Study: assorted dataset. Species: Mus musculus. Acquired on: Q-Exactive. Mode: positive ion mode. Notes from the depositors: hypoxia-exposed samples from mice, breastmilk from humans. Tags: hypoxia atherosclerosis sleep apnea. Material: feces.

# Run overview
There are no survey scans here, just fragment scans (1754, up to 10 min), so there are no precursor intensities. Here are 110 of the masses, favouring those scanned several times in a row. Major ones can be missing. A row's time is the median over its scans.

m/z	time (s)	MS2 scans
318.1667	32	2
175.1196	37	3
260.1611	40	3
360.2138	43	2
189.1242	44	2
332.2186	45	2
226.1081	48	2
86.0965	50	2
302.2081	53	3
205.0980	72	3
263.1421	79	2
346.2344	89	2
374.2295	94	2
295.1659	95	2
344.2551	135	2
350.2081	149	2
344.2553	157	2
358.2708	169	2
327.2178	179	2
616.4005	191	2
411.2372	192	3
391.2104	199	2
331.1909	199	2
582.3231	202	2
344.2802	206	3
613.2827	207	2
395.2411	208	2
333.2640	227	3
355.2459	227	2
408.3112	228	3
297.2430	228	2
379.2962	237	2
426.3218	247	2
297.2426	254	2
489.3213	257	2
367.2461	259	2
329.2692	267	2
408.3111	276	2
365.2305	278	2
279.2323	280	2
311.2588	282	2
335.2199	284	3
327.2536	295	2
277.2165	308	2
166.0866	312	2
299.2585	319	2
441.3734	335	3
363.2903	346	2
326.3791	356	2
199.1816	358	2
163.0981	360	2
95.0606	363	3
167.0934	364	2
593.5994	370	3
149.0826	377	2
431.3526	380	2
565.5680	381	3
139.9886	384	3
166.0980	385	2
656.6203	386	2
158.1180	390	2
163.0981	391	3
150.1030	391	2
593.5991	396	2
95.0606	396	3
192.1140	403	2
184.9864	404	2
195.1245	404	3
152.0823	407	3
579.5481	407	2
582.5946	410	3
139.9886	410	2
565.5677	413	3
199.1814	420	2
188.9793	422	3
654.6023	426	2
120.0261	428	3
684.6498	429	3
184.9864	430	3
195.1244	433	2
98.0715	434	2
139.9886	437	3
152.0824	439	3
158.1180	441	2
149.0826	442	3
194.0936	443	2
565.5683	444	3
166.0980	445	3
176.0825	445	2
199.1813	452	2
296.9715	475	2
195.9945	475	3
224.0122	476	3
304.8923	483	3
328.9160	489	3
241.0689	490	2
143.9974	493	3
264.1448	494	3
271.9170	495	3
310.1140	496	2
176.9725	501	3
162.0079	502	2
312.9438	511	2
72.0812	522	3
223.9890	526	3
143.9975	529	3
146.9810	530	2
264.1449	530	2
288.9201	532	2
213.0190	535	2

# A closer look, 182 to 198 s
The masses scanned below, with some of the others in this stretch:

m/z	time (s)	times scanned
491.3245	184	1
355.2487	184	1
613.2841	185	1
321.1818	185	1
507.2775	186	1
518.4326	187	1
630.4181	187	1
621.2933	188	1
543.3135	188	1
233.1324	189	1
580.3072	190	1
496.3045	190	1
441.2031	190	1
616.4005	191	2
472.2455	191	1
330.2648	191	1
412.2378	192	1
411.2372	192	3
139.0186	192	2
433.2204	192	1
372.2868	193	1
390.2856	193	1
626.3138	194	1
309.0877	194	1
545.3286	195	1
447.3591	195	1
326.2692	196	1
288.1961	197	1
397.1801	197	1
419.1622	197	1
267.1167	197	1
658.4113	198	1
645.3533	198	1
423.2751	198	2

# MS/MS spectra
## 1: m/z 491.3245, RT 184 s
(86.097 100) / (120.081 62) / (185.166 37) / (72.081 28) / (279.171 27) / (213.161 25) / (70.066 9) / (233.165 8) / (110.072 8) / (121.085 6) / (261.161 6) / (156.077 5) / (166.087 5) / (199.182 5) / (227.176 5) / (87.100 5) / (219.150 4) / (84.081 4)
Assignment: Likely formula C26H42N4O5 ([M+H]+, ion C26H43N4O5+). Confidence 0.98. Likely class: Polypeptides.
Peak formulas, by exact mass: m/z 70.066 C4H8N+ | m/z 72.081 C4H10N+ | m/z 84.081 C5H10N+ | m/z 86.097 C5H12N+ | m/z 110.072 C5H8N3+ | m/z 120.081 C8H10N+ | m/z 156.077 C6H10N3O2+ | m/z 166.087 C9H12NO2+ | m/z 185.166 C10H21N2O+ | m/z 199.182 C11H23N2O+ | m/z 213.161 C11H21N2O2+ | m/z 219.150 C13H19N2O+ | m/z 227.176 C12H23N2O2+ | m/z 233.165 C14H21N2O+ | m/z 261.161 C15H21N2O2+ | m/z 279.171 C15H23N2O3+

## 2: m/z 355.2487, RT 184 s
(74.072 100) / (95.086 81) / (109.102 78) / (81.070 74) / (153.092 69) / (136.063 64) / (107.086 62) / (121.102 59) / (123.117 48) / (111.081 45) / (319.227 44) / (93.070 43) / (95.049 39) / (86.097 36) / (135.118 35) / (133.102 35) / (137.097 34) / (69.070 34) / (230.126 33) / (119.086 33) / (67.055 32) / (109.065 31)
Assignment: Mass differences fit 2 H2O to 319.227. By mass alone: 137.097 C9H13O+, 136.063 C5H6N5+, 135.118 C10H15+, 133.102 C10H13+, 123.117 C9H15+, 121.102 C9H13+, 119.086 C9H11+, 111.081 C7H11O+, 109.102 C8H13+, 109.065 C7H9O+, 107.086 C8H11+, 95.086 C7H11+, 95.049 C6H7O+, 93.070 C7H9+, 86.097 C5H12N+, 81.070 C6H9+, 74.072 C2H8N3+, 69.070 C5H9+, 67.055 C5H7+. Commonly read as 136.063 (protonated adenine), 86.097 (leucine or isoleucine immonium), though other structures fit. No confident formula. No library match.

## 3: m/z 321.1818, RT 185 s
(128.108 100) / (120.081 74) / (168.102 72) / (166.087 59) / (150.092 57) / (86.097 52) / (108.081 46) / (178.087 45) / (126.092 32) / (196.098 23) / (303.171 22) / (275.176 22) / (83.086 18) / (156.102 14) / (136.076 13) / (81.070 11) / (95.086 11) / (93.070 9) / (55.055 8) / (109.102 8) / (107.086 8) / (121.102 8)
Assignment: Tentative composition C17H25N2O4+. Confidence 0.70. Likely class: Carboxylic acids and derivatives.
Peak formulas, by exact mass: m/z 55.055 C4H7+ | m/z 81.070 C6H9+ | m/z 83.086 C6H11+ | m/z 86.097 C5H12N+ | m/z 93.070 C7H9+ | m/z 95.086 C7H11+ | m/z 107.086 C8H11+ | m/z 108.081 C7H10N+ | m/z 109.102 C8H13+ | m/z 120.081 C8H10N+ | m/z 121.102 C9H13+ | m/z 126.092 C7H12NO+ | m/z 128.108 C7H14NO+ | m/z 136.076 C8H10NO+ | m/z 150.092 C9H12NO+ | m/z 156.102 C8H14NO2+ | m/z 166.087 C9H12NO2+ | m/z 168.102 C9H14NO2+ | m/z 178.087 C10H12NO2+ | m/z 196.098 C10H14NO3+ | m/z 275.176 C16H23N2O2+ (CH2O2 lost) | m/z 303.171 C17H23N2O3+ (H2O lost)
Chance of each structure for C17H24N2O4 [M+H]+: CC(=O)NC(CC(C)C)C(=O)NC(Cc1ccccc1)C(=O)O (0.19) | CC(=O)NC(Cc1ccccc1)C(=O)NC(CC(C)C)C(=O)O (0.04) | CCC(C)C(NC(C)=O)C(=O)NC(Cc1ccccc1)C(=O)O (in silico) (0.03) | none of these (0.74)

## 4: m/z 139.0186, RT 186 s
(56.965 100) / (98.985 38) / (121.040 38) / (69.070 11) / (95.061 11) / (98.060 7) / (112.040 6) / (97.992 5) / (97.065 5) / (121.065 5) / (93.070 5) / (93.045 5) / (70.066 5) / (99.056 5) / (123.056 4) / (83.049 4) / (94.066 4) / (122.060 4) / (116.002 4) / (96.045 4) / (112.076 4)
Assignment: Likely inorganic or metal-containing ion. A better scan would help confirm this. Confidence 0.70.

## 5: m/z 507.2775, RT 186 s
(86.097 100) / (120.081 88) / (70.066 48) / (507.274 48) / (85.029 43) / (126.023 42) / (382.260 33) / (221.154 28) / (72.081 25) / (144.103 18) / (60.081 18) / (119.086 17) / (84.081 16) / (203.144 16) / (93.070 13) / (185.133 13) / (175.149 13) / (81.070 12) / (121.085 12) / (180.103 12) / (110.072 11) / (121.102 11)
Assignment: By mass alone: 144.103 C7H14NO2+, 121.102 C9H13+, 120.081 C8H10N+, 119.086 C9H11+, 110.072 C5H8N3+, 93.070 C7H9+, 86.097 C5H12N+, 85.029 C4H5O2+, 84.081 C5H10N+, 81.070 C6H9+, 72.081 C4H10N+, 70.066 C4H8N+, 60.081 C3H10N+. Commonly read as 120.081 (phenylalanine immonium), 86.097 (leucine or isoleucine immonium), 85.029 (the acylcarnitine marker), though other structures fit. No confident formula. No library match.

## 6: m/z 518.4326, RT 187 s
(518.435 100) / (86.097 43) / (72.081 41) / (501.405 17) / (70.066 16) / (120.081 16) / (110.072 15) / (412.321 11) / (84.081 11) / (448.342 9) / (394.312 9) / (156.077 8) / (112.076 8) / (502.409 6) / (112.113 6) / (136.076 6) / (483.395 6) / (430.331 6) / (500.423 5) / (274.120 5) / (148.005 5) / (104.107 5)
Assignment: Likely formula C31H55N3O3 ([M+H]+, ion C31H56N3O3+). Confidence 0.82.
Peak formulas, by exact mass: m/z 70.066 C4H8N+ | m/z 72.081 C4H10N+ | m/z 84.081 C5H10N+ | m/z 86.097 C5H12N+ | m/z 104.107 C5H14NO+ | m/z 110.072 C5H8N3+ | m/z 112.076 C6H10NO+ | m/z 112.113 C7H14N+ | m/z 120.081 C8H10N+ | m/z 136.076 C8H10NO+ | m/z 156.077 C6H10N3O2+ | m/z 483.395 C31H51N2O2+ (H2O + NH3 lost) | m/z 500.423 C31H54N3O2+ (H2O lost) | m/z 518.435 C31H56N3O3+ (precursor)
Chance of each structure for C31H55N3O3 [M+H]+: CC(CCC(=O)NCCCNCCCCN)C1CCC2C3CCC4CC(=O)CCC4(C)C3CC(O)C12C (in silico) (0.14) | CC(CCC(=O)NCCCNCCCCN)C1CCC2C3C(O)CC4CC(=O)CCC4(C)C3CCC12C (in silico) (0.06) | none of these (0.80)

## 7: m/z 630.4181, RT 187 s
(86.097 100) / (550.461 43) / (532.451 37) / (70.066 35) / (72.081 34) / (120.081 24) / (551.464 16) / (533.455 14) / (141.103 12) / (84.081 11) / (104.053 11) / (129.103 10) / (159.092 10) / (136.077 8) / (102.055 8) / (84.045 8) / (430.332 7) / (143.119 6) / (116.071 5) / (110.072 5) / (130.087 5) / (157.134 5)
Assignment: Mass differences fit SO3 to 550.461. By mass alone: 159.092 C10H11N2+, 143.119 C7H15N2O+, 141.103 C7H13N2O+, 136.077 C8H10NO+, 129.103 C6H13N2O+, 120.081 C8H10N+, 116.071 C5H10NO2+, 110.072 C5H8N3+, 102.055 C4H8NO2+, 86.097 C5H12N+, 84.081 C5H10N+, 84.045 C4H6NO+, 72.081 C4H10N+, 70.066 C4H8N+. Commonly read as 120.081 (phenylalanine immonium), 86.097 (leucine or isoleucine immonium), 70.066 (proline immonium), though other structures fit. No confident formula. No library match.

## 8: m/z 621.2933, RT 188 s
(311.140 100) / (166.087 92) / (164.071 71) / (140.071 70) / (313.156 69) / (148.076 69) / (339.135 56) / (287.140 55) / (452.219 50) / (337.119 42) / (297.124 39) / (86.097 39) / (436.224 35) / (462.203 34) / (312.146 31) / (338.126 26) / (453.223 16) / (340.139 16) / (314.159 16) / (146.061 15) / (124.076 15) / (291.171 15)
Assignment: Likely formula C33H40N4O8 ([M+H]+, ion C33H41N4O8+). Confidence 0.98. Likely class: Tetrapyrroles and derivatives.
Peak formulas, by exact mass: m/z 86.097 C5H12N+ | m/z 124.076 C7H10NO+ | m/z 140.071 C7H10NO2+ | m/z 146.061 C9H8NO+ | m/z 148.076 C9H10NO+ | m/z 164.071 C9H10NO2+ | m/z 166.087 C9H12NO2+ | m/z 287.140 C16H19N2O3+ | m/z 291.171 C16H23N2O3+ | m/z 297.124 C17H17N2O3+ | m/z 311.140 C18H19N2O3+ | m/z 313.156 C18H21N2O3+ | m/z 337.119 C19H17N2O4+ | m/z 338.126 C16H20NO7+ | m/z 339.135 C19H19N2O4+ | m/z 436.224 C25H30N3O4+ | m/z 452.219 C25H30N3O5+ | m/z 462.203 C26H28N3O5+

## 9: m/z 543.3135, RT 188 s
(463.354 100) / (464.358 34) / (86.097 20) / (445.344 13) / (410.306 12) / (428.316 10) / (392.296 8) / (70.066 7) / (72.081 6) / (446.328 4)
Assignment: Tentative composition C24H43N6O8+. The call may need more than this one scan. Some main peaks are unassigned, so the spectrum may be mixed.

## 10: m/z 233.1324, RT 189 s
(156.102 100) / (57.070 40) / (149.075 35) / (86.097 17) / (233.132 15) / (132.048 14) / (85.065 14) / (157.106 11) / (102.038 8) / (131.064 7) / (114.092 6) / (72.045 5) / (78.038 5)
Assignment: Likely formula C10H20N2O2S ([M+H]+, ion C10H21N2O2S+). Confidence 0.98. Likely class: Carboxylic acids and derivatives.
Peak formulas, by exact mass: m/z 57.070 C4H9+ | m/z 72.045 C3H6NO+ | m/z 78.038 C2H8NS+ | m/z 85.065 C5H9O+ | m/z 86.097 C5H12N+ | m/z 102.038 C4H8NS+ | m/z 114.092 C6H12NO+ | m/z 131.064 C5H11N2S+ | m/z 132.048 C5H10NOS+ | m/z 149.075 C5H13N2OS+ (C5H8O lost) | m/z 156.102 C8H14NO2+ (C2H7NS lost) | m/z 233.132 C10H21N2O2S+ (precursor)
Chance of each structure for C10H20N2O2S [M+H]+: CCC(C)C(=O)NCCC(=O)NCCS (in silico) (0.15) | none of these (0.85)

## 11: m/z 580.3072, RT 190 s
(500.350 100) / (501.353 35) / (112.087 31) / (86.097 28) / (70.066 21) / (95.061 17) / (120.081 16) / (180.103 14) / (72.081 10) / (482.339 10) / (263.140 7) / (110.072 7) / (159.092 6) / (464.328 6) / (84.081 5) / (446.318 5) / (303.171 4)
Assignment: Mass differences fit SO3 to 500.350. By mass alone: 159.092 C10H11N2+, 120.081 C8H10N+, 112.087 C5H10N3+, 110.072 C5H8N3+, 95.061 C5H7N2+, 86.097 C5H12N+, 84.081 C5H10N+, 72.081 C4H10N+, 70.066 C4H8N+. Commonly read as 120.081 (phenylalanine immonium), 86.097 (leucine or isoleucine immonium), 70.066 (proline immonium), though other structures fit. No confident formula. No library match.

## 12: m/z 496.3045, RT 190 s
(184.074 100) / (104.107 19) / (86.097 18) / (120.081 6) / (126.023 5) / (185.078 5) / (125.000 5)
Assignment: [M+H]+ of PC 15:0, C23H46NO8P. Confidence 0.93.
Peak formulas, by exact mass: m/z 86.097 C5H12N+ | m/z 104.107 C5H14NO+ | m/z 120.081 C8H10N+ | m/z 125.000 C2H6O4P+ | m/z 184.074 C5H15NO4P+

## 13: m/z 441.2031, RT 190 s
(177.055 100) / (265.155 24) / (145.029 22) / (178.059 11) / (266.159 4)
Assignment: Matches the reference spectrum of Diferuloyl putrescine. Formula C24H28N2O6, ion [M+H]+, structure COc1cc(C=CC(=O)NCCCCNC(=O)C=Cc2ccc(O)c(OC)c2)ccc1O. (Benzenoids / Phenols).
Peak formulas, by exact mass: m/z 145.029 C9H5O2+ | m/z 177.055 C10H9O3+ feruloyl acylium | m/z 265.155 C14H21N2O3+

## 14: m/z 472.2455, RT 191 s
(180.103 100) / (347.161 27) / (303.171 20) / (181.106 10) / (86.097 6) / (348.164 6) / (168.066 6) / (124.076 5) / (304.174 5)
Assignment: By mass alone: 168.066 C8H10NO3+, 124.076 C7H10NO+, 86.097 C5H12N+. Candidate ion formulas, none certain: C25H34N3O6+ 0.48. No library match.

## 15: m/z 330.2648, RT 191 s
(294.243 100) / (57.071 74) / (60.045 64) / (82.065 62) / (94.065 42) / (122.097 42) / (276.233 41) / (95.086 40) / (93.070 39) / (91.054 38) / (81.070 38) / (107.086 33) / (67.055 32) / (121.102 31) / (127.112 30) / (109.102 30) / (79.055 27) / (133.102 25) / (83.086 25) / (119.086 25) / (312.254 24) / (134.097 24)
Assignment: Likely formula C18H35NO4 ([M+H]+, ion C18H36NO4+). Confidence 0.96.
Peak formulas, by exact mass: m/z 57.071 C4H9+ | m/z 60.045 C2H6NO+ | m/z 67.055 C5H7+ | m/z 79.055 C6H7+ | m/z 81.070 C6H9+ | m/z 82.065 C5H8N+ | m/z 83.086 C6H11+ | m/z 91.054 C7H7+ | m/z 93.070 C7H9+ | m/z 94.065 C6H8N+ | m/z 95.086 C7H11+ | m/z 107.086 C8H11+ | m/z 109.102 C8H13+ | m/z 119.086 C9H11+ | m/z 121.102 C9H13+ | m/z 122.097 C8H12N+ | m/z 127.112 C8H15O+ | m/z 133.102 C10H13+ | m/z 134.097 C9H12N+ | m/z 276.233 C18H30NO+ (3 H2O lost) | m/z 294.243 C18H32NO2+ (2 H2O lost) | m/z 312.254 C18H34NO3+ (H2O lost)

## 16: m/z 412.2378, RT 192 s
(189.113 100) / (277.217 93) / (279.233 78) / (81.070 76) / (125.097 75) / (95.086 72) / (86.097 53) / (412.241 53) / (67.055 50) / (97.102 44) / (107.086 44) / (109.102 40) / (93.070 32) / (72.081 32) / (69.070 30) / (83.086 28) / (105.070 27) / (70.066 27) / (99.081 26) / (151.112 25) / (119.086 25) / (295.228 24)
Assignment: By mass alone: 151.112 C10H15O+, 125.097 C8H13O+, 119.086 C9H11+, 109.102 C8H13+, 107.086 C8H11+, 105.070 C8H9+, 99.081 C6H11O+, 97.102 C7H13+, 95.086 C7H11+, 93.070 C7H9+, 86.097 C5H12N+, 83.086 C6H11+, 81.070 C6H9+, 72.081 C4H10N+, 70.066 C4H8N+, 69.070 C5H9+, 67.055 C5H7+. Commonly read as 86.097 (leucine or isoleucine immonium), 70.066 (proline immonium), though other structures fit. No confident formula. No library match.

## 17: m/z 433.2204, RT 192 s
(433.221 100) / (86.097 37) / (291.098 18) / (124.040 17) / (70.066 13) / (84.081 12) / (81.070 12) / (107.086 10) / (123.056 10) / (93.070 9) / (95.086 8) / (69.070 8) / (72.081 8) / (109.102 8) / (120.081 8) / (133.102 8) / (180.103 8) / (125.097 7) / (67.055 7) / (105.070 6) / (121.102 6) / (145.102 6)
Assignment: Candidate ion formulas, none certain: C20H29N6O5+ 0.69. The first would be C20H28N6O5 as [M+H]+. If C20H29N6O5+: fragment formulas: 291.098 C14H15N2O5+, 180.103 C10H14NO2+, 145.102 C11H13+, 133.102 C10H13+, 125.097 C8H13O+, 124.040 C6H6NO2+, 123.056 C6H7N2O+, 121.102 C9H13+, 120.081 C8H10N+, 109.102 C8H13+, 107.086 C8H11+, 105.070 C8H9+, 95.086 C7H11+, 93.070 C7H9+, 86.097 C5H12N+, 84.081 C5H10N+, 81.070 C6H9+, 72.081 C4H10N+, 70.066 C4H8N+, 69.070 C5H9+, 67.055 C5H7+. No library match.

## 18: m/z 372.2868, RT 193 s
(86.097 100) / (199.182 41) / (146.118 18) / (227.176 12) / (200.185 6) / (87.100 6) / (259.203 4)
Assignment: Likely formula C19H37N3O4 ([M+H]+, ion C19H38N3O4+). Confidence 0.96.
Peak formulas, by exact mass: m/z 86.097 C5H12N+ | m/z 146.118 C7H16NO2+ | m/z 199.182 C11H23N2O+ | m/z 227.176 C12H23N2O2+ | m/z 259.203 C13H27N2O3+

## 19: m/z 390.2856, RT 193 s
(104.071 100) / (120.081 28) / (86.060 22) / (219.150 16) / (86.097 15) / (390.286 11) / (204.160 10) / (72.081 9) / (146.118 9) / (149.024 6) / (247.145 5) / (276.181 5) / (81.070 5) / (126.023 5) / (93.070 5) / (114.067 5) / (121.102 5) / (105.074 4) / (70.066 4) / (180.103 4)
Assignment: Tentative composition C20H40NO6+. A better scan would help confirm this. Confidence 0.77.
Peak formulas, by exact mass: m/z 70.066 C4H8N+ | m/z 72.081 C4H10N+ | m/z 81.070 C6H9+ | m/z 86.060 C4H8NO+ | m/z 86.097 C5H12N+ | m/z 93.070 C7H9+ | m/z 104.071 C4H10NO2+ | m/z 120.081 C8H10N+ | m/z 121.102 C9H13+ | m/z 146.118 C7H16NO2+ | m/z 149.024 C8H5O3+ | m/z 180.103 C10H14NO2+ | m/z 204.160 C10H22NO3+ | m/z 276.181 C13H26NO5+ | m/z 390.286 C20H40NO6+ (precursor)

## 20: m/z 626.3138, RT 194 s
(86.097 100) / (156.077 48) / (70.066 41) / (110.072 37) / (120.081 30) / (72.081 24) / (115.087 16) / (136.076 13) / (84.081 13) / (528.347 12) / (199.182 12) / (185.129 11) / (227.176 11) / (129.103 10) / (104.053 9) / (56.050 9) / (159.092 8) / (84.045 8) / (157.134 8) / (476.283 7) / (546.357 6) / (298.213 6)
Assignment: By mass alone: 159.092 C10H11N2+, 157.134 C8H17N2O+, 156.077 C6H10N3O2+, 136.076 C8H10NO+, 129.103 C6H13N2O+, 120.081 C8H10N+, 115.087 C5H11N2O+, 110.072 C5H8N3+, 86.097 C5H12N+, 84.081 C5H10N+, 84.045 C4H6NO+, 72.081 C4H10N+, 70.066 C4H8N+, 56.050 C3H6N+. Commonly read as 120.081 (phenylalanine immonium), 110.072 (histidine immonium), 86.097 (leucine or isoleucine immonium), though other structures fit. Candidate ion formulas, none certain: C26H48N3O14+ 0.23. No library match.

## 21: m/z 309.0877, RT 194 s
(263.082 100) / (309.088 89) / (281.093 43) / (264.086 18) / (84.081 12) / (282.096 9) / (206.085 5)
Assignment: [M+H]+ of C17H12N2O4, probably Flazin, O=C(O)c1cc2c([nH]c3ccccc32)c(-c2ccc(CO)o2)n1. Confidence 0.79. Likely class: Harmala alkaloids.
Peak formulas, by exact mass: m/z 263.082 C16H11N2O2+ (CH2O2 lost) | m/z 281.093 C16H13N2O3+ (CO lost) | m/z 309.088 C17H13N2O4+ (precursor)
Chance of each structure for C17H12N2O4 [M+H]+: Flazin, O=C(O)c1cc2c([nH]c3ccccc32)c(-c2ccc(CO)o2)n1 (0.79) | none of these (0.21)

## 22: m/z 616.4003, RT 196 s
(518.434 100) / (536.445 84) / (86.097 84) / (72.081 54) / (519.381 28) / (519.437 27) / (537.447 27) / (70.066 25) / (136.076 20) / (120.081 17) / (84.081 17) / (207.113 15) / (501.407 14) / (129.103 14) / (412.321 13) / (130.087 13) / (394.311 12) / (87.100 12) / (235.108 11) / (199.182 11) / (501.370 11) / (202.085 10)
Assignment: Likely formula C31H57N3O7S ([M+H]+, ion C31H58N3O7S+). A better scan would help confirm this. Confidence 0.77.
Peak formulas, by exact mass: m/z 70.066 C4H8N+ | m/z 72.081 C4H10N+ | m/z 84.081 C5H10N+ | m/z 86.097 C5H12N+ | m/z 120.081 C8H10N+ | m/z 129.103 C6H13N2O+ | m/z 130.087 C6H12NO2+ | m/z 136.076 C8H10NO+ | m/z 199.182 C11H23N2O+ | m/z 207.113 C11H15N2O2+ | m/z 235.108 C12H15N2O3+ | m/z 394.311 C19H44N3O3S+ | m/z 501.370 C30H49N2O4+ | m/z 518.434 C31H56N3O3+ (H2O4S lost) | m/z 519.381 C30H51N2O5+ | m/z 536.445 C31H58N3O4+ (SO3 lost)
Chance of each structure for C31H57N3O7S [M+H]+: CC(CCC(=O)NCCCCNCCCN)C1CCC2C3C(O)CC4CC(OS(=O)(=O)O)CCC4(C)C3CC(O)C12C (in silico) (0.05) | CC(CCC(=O)NCCCNCCCCN)C1CCC2C3C(O)CC4CC(OS(=O)(=O)O)CCC4(C)C3CC(O)C12C (in silico) (0.05) | none of these (0.90)

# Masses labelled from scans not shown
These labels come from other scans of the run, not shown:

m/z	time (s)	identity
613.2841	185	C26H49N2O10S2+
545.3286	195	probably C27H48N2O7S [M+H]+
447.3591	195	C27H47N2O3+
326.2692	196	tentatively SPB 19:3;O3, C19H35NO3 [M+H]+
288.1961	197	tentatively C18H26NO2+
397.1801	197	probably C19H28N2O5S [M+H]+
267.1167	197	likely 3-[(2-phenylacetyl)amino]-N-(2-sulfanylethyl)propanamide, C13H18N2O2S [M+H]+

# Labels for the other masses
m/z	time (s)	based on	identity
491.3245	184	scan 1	probably C26H42N4O5 [M+H]+
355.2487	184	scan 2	unknown
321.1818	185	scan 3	tentatively C17H25N2O4+
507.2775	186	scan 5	unknown
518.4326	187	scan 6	probably C31H55N3O3 [M+H]+
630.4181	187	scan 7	unknown
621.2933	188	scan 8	probably C33H40N4O8 [M+H]+
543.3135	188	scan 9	tentatively C24H43N6O8+ (the spectrum may be mixed)
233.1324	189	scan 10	probably C10H20N2O2S [M+H]+
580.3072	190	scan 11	unknown
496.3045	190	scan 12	PC 15:0, C23H46NO8P [M+H]+
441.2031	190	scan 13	putatively Diferuloyl putrescine, C24H28N2O6 [M+H]+
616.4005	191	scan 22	probably C31H57N3O7S [M+H]+
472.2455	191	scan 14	unknown
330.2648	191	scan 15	probably C18H35NO4 [M+H]+
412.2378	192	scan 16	unknown
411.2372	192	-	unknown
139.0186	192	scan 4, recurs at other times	probably an inorganic or metal-containing ion (perhaps background, or a peak's tail)
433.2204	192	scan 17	unknown
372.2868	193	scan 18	probably C19H37N3O4 [M+H]+
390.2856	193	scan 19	tentatively C20H40NO6+
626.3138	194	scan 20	unknown
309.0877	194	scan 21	likely Flazin, C17H12N2O4 [M+H]+
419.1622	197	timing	probably [M+Na]+ of the molecule that gives 397.1801 (C19H28N2O5S)
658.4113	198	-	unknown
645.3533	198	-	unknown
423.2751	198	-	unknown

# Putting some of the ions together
- At 197 s, 2 masses probably come from one molecule, C19H28N2O5S: 397.1801 [M+H]+ and 419.1622 [M+Na]+.